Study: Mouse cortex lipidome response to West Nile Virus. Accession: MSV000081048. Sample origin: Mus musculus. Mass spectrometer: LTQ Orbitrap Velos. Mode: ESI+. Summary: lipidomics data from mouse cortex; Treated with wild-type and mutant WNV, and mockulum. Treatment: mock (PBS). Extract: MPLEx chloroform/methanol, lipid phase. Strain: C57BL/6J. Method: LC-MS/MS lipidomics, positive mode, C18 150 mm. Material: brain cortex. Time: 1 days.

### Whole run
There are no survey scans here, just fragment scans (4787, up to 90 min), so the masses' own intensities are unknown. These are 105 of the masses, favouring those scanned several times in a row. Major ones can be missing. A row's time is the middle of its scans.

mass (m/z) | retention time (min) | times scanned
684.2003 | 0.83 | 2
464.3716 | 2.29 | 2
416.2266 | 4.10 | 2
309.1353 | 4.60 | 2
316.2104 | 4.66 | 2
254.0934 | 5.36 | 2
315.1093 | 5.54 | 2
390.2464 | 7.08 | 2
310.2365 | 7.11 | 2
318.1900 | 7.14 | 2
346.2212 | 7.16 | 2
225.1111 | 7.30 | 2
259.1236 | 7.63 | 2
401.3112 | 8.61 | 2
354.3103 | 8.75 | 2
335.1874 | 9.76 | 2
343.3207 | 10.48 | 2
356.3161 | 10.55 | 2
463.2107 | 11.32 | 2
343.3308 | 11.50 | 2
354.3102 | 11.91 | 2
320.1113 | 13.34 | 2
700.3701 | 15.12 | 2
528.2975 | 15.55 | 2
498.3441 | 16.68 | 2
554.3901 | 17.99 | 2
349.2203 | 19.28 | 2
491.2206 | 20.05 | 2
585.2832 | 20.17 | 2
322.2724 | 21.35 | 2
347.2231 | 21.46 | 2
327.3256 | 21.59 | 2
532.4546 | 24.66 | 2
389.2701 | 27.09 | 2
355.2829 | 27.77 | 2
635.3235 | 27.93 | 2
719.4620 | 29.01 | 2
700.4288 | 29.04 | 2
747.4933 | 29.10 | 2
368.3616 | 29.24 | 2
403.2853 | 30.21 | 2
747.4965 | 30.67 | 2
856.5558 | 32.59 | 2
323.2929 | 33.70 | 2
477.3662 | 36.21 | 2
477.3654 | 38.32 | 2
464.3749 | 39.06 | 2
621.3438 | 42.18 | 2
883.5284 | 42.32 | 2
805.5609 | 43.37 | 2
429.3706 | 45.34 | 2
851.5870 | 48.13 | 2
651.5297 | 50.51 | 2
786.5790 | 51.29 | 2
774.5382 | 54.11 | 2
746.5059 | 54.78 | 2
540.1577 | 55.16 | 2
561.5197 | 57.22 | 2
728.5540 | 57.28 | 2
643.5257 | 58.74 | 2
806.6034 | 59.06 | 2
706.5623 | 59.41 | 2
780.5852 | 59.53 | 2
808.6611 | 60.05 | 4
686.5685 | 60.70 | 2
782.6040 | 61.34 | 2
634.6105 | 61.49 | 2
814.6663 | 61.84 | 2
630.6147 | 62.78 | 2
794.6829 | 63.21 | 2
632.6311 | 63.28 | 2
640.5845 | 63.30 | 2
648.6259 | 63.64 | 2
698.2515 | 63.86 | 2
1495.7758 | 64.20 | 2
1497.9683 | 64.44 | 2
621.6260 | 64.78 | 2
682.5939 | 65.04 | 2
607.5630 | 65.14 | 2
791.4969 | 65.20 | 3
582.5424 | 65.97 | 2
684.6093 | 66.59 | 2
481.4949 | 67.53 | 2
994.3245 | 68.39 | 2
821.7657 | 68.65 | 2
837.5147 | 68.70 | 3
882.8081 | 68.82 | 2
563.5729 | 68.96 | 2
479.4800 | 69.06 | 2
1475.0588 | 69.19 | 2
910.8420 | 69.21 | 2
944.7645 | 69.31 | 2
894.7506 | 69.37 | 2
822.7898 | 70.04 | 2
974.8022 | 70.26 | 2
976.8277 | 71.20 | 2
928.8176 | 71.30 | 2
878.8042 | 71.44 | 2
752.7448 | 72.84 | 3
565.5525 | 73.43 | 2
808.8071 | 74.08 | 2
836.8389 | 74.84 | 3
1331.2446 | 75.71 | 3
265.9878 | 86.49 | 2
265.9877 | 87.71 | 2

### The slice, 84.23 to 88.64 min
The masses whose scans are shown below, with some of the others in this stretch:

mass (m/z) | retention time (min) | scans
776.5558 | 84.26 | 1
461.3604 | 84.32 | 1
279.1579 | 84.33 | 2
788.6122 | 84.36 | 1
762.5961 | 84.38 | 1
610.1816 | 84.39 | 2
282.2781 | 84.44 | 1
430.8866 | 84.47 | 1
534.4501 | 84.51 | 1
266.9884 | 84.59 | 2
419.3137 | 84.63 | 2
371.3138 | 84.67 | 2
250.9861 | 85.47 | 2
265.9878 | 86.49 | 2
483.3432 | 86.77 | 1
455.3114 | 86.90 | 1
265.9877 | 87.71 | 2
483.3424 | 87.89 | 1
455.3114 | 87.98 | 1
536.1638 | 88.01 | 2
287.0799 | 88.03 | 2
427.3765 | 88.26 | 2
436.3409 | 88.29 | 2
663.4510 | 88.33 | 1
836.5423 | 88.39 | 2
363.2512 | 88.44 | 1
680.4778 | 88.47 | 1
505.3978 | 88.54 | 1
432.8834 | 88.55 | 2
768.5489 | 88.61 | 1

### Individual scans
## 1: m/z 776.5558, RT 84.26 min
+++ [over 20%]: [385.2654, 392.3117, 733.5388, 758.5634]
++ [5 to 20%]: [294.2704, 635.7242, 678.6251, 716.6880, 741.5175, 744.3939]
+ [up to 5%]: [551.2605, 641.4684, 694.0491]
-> Best ion formula, uncertain: C45H79NO7P+.

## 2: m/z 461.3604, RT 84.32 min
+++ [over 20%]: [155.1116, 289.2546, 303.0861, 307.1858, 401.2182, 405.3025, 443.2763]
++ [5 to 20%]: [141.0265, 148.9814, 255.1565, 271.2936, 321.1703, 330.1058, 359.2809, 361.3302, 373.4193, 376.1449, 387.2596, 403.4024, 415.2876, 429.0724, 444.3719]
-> Best ion formula, uncertain: C29H49O4+. This scan alone may not settle the call. Some main peaks are unassigned, so the spectrum may be mixed.

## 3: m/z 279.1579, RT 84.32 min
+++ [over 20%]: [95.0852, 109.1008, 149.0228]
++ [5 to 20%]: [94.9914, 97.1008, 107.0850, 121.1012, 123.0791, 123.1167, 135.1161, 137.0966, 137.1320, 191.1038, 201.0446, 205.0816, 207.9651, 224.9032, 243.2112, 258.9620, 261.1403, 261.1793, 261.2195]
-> [M+H]+ of C16H22O4; a weak lead is Dibutyl phthalate, CCCCOC(=O)c1ccccc1C(=O)OCCCC or something close to it. Confidence 0.56. Class: Benzene and substituted derivatives.
Structure candidates for C16H22O4 [M+H]+, most likely first: Dibutyl phthalate, CCCCOC(=O)c1ccccc1C(=O)OCCCC 0.26; Butyl isobutyl phthalate, CCCCOC(=O)c1ccccc1C(=O)OCC(C)C 0.08; something else 0.66
Peak assignments: 95.0852 C7H11+; 97.1008 C7H13+; 107.0850 C8H11+; 109.1008 C8H13+; 121.1012 C9H13+; 123.1167 C9H15+; 135.1161 C10H15+; 137.0966 C9H13O+; 137.1320 C10H17+; 149.0228 C8H5O3+

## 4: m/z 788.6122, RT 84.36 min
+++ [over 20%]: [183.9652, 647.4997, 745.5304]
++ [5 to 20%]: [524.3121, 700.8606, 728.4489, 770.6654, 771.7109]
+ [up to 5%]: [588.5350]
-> Best ion formula, uncertain: C44H87NO8P+.

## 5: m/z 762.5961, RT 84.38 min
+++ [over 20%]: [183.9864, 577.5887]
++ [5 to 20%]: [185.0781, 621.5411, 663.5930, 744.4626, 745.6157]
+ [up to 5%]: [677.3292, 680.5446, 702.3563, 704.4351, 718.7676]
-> Best ion formula, uncertain: C42H85NO8P+.

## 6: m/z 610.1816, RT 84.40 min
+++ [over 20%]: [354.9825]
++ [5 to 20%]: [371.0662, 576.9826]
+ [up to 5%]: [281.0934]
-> Likely siloxane background ion. This scan alone may not settle the call. Confidence 0.93.

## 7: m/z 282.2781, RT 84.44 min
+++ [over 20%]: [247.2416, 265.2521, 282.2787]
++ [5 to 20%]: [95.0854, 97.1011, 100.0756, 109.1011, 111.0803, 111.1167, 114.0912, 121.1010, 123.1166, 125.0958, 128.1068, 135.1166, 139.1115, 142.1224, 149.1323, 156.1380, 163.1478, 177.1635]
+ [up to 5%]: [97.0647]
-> Tentatively the lipid FA 18:1 amide (C18H35NO, [M+H]+). Confidence 0.50.
Peak assignments: 95.0854 C7H11+; 97.0647 C6H9O+; 97.1011 C7H13+; 100.0756 C5H10NO+; 109.1011 C8H13+; 111.0803 C7H11O+; 111.1167 C8H15+; 114.0912 C6H12NO+; 121.1010 C9H13+; 123.1166 C9H15+; 125.0958 C8H13O+; 128.1068 C7H14NO+; 135.1166 C10H15+; 139.1115 C9H15O+; 142.1224 C8H16NO+; 149.1323 C11H17+; 156.1380 C9H18NO+; 247.2416 C18H31+ (loss of H2O + NH3); 265.2521 C18H33O+ (loss of NH3); 282.2787 precursor

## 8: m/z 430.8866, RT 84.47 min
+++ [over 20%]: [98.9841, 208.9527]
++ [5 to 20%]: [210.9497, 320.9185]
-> Likely inorganic or metal-containing ion. Confidence 0.80.

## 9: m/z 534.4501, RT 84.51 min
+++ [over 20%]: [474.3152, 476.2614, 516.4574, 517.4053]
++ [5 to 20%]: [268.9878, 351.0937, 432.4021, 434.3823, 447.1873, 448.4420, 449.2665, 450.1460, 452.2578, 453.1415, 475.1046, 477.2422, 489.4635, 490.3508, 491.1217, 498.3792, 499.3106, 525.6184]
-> Best ion formula, uncertain: C33H60NO4+. This scan alone may not settle the call. Some main peaks are unassigned, so the spectrum may be mixed.

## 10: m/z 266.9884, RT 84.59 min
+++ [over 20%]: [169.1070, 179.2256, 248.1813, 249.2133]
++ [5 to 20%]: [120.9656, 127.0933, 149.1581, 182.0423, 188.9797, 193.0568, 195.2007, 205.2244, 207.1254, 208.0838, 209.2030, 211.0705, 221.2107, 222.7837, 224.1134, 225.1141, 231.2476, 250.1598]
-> Likely inorganic or metal-containing ion. This scan alone may not settle the call. Confidence 0.78.

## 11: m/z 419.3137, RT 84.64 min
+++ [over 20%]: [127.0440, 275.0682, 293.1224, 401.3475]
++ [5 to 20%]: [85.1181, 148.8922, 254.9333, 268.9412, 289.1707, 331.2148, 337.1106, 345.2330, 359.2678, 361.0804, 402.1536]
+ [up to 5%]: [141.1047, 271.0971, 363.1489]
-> Best ion formula, uncertain: C26H43O4+. This scan alone may not settle the call. Some main peaks are unassigned, so the spectrum may be mixed.

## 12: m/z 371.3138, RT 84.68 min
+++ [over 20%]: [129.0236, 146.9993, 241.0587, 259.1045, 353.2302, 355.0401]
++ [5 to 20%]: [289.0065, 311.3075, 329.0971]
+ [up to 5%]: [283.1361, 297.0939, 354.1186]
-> The ion is C22H43O4+. This scan alone may not settle the call. Some main peaks are unassigned, so the spectrum may be mixed.

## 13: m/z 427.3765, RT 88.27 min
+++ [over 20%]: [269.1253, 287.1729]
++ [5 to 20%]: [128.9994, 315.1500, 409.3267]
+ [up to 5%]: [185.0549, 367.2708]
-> The ion is C26H51O4+. This scan alone may not settle the call. Some main peaks are unassigned, so the spectrum may be mixed.

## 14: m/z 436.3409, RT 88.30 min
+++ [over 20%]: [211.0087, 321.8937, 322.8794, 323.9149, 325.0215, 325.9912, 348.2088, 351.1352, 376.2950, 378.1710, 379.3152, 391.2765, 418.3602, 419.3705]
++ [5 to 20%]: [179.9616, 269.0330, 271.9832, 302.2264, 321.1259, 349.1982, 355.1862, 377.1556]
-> Best ion formula, uncertain: C26H46NO4+. This scan alone may not settle the call. Some main peaks are unassigned, so the spectrum may be mixed.

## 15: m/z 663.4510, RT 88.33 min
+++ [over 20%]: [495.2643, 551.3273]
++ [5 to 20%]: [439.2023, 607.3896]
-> Likely Tris(2,4-di-tert-butylphenyl)phosphate, CC(C)(C)c1ccc(OP(=O)(Oc2ccc(C(C)(C)C)cc2C(C)(C)C)Oc2ccc(C(C)(C)C)cc2C(C)(C)C)c(C(C)(C)C)c1 (C42H63O4P, [M+H]+). Confidence 0.80. Class: Organic phosphoric acids and derivatives.
Structure candidates for C42H63O4P [M+H]+, most likely first: Tris(2,4-di-tert-butylphenyl)phosphate, CC(C)(C)c1ccc(OP(=O)(Oc2ccc(C(C)(C)C)cc2C(C)(C)C)Oc2ccc(C(C)(C)C)cc2C(C)(C)C)c(C(C)(C)C)c1 0.80; tris(3,5-ditert-butylphenyl) phosphate, CC(C)(C)c1cc(OP(=O)(Oc2cc(C(C)(C)C)cc(C(C)(C)C)c2)Oc2cc(C(C)(C)C)cc(C(C)(C)C)c2)cc(C(C)(C)C)c1 0.04; something else 0.16
Peak assignments: 439.2023 C26H32O4P+; 495.2643 C30H40O4P+; 551.3273 C34H48O4P+; 607.3896 C38H56O4P+ (loss of C4H8)

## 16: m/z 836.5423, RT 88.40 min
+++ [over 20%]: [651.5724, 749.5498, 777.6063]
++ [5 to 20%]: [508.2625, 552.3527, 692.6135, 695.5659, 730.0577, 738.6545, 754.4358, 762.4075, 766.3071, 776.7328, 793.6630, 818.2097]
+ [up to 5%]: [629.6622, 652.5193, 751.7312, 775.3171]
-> Best ion formula, uncertain: C46H79NO10P+. Confidence 0.79. Class: Glycerophospholipids. This scan alone may not settle the call.
Peak assignments: 651.5724 C44H75O3+; 749.5498 C44H78O7P+ (loss of C2HNO3)

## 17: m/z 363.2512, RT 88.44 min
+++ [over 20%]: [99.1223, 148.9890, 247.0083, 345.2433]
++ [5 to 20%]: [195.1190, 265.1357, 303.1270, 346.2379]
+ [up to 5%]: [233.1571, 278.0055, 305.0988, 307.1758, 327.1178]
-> Best ion formula, uncertain: C22H35O4+. Some main peaks are unassigned, so the spectrum may be mixed.

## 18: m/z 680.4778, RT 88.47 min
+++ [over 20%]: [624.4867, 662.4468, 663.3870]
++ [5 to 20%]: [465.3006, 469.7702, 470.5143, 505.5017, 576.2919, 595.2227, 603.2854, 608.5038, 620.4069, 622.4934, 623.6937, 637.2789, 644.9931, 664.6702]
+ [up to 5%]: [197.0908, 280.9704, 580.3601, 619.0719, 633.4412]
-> Best ion formula, uncertain: C42H67NO4P+. This ion alone may not settle the call. Confidence 0.83.
Peak assignments: 633.4412 C41H62O3P+ (loss of CH5NO); 662.4468 C42H63O4P+•

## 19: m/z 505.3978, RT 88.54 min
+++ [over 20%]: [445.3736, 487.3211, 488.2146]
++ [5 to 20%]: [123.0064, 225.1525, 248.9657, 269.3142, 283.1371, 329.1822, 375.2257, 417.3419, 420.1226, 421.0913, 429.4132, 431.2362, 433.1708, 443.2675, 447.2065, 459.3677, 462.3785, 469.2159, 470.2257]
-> Best ion formula, uncertain: C30H53N2O4+. This scan alone may not settle the call. Some main peaks are unassigned, so the spectrum may be mixed.

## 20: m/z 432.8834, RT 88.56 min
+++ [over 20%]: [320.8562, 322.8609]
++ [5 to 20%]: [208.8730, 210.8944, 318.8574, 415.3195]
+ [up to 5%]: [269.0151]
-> Likely inorganic or metal-containing ion. Confidence 0.80.

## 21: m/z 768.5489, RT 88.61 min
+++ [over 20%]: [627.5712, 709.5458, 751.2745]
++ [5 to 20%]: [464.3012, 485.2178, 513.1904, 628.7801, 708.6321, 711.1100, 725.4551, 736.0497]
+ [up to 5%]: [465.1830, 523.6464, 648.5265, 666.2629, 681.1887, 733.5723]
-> Best ion formula, uncertain: C43H79NO8P+. Confidence 0.58. Class: Glycerophospholipids.
Peak assignments: 627.5712 C42H75O3+

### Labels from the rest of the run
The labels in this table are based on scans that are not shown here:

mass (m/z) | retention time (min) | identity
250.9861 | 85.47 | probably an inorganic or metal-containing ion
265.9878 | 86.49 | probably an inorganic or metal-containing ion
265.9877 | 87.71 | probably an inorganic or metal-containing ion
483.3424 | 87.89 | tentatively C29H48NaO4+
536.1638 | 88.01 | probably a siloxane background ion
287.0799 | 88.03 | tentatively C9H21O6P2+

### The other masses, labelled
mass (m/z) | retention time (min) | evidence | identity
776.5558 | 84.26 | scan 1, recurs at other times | tentatively C45H79NO7P+ (perhaps background, or a peak's tail)
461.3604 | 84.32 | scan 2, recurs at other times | tentatively C29H49O4+ (the spectrum may be mixed) (perhaps background, or a peak's tail)
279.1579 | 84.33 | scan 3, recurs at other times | tentatively Dibutyl phthalate or an isomer, C16H22O4 [M+H]+, usually a lab contaminant (perhaps background, or a peak's tail)
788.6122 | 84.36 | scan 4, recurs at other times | tentatively C44H87NO8P+ (perhaps background, or a peak's tail)
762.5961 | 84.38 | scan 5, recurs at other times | tentatively C42H85NO8P+ (perhaps background, or a peak's tail)
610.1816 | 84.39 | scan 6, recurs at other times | probably a siloxane background ion (perhaps background, or a peak's tail)
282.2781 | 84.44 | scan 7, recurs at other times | tentatively FA 18:1 amide, C18H35NO [M+H]+, usually a lab contaminant (perhaps background, or a peak's tail)
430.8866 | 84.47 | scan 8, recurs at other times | probably an inorganic or metal-containing ion (perhaps background, or a peak's tail)
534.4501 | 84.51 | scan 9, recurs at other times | tentatively C33H60NO4+ (the spectrum may be mixed) (perhaps background, or a peak's tail)
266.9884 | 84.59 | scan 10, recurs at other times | probably an inorganic or metal-containing ion (perhaps background, or a peak's tail)
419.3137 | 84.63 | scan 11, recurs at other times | tentatively C26H43O4+ (the spectrum may be mixed) (perhaps background, or a peak's tail)
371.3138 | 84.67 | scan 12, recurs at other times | probably C22H43O4+ (the spectrum may be mixed) (perhaps background, or a peak's tail)
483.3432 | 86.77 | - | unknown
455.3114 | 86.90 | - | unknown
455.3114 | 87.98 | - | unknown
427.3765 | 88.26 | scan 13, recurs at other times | probably C26H51O4+ (the spectrum may be mixed) (perhaps background, or a peak's tail)
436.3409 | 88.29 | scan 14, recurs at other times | tentatively C26H46NO4+ (the spectrum may be mixed) (perhaps background, or a peak's tail)
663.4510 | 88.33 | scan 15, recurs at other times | likely Tris(2,4-di-tert-butylphenyl)phosphate, C42H63O4P [M+H]+, usually a lab contaminant (perhaps background, or a peak's tail)
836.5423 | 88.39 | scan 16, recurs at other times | tentatively C46H79NO10P+ (perhaps background, or a peak's tail)
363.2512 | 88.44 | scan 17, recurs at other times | tentatively C22H35O4+ (the spectrum may be mixed) (perhaps background, or a peak's tail)
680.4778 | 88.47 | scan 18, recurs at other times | tentatively C42H67NO4P+ (perhaps background, or a peak's tail)
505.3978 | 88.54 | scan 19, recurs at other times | tentatively C30H53N2O4+ (the spectrum may be mixed) (perhaps background, or a peak's tail)
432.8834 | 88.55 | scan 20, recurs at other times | probably an inorganic or metal-containing ion (perhaps background, or a peak's tail)
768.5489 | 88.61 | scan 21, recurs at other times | tentatively C43H79NO8P+ (perhaps background, or a peak's tail)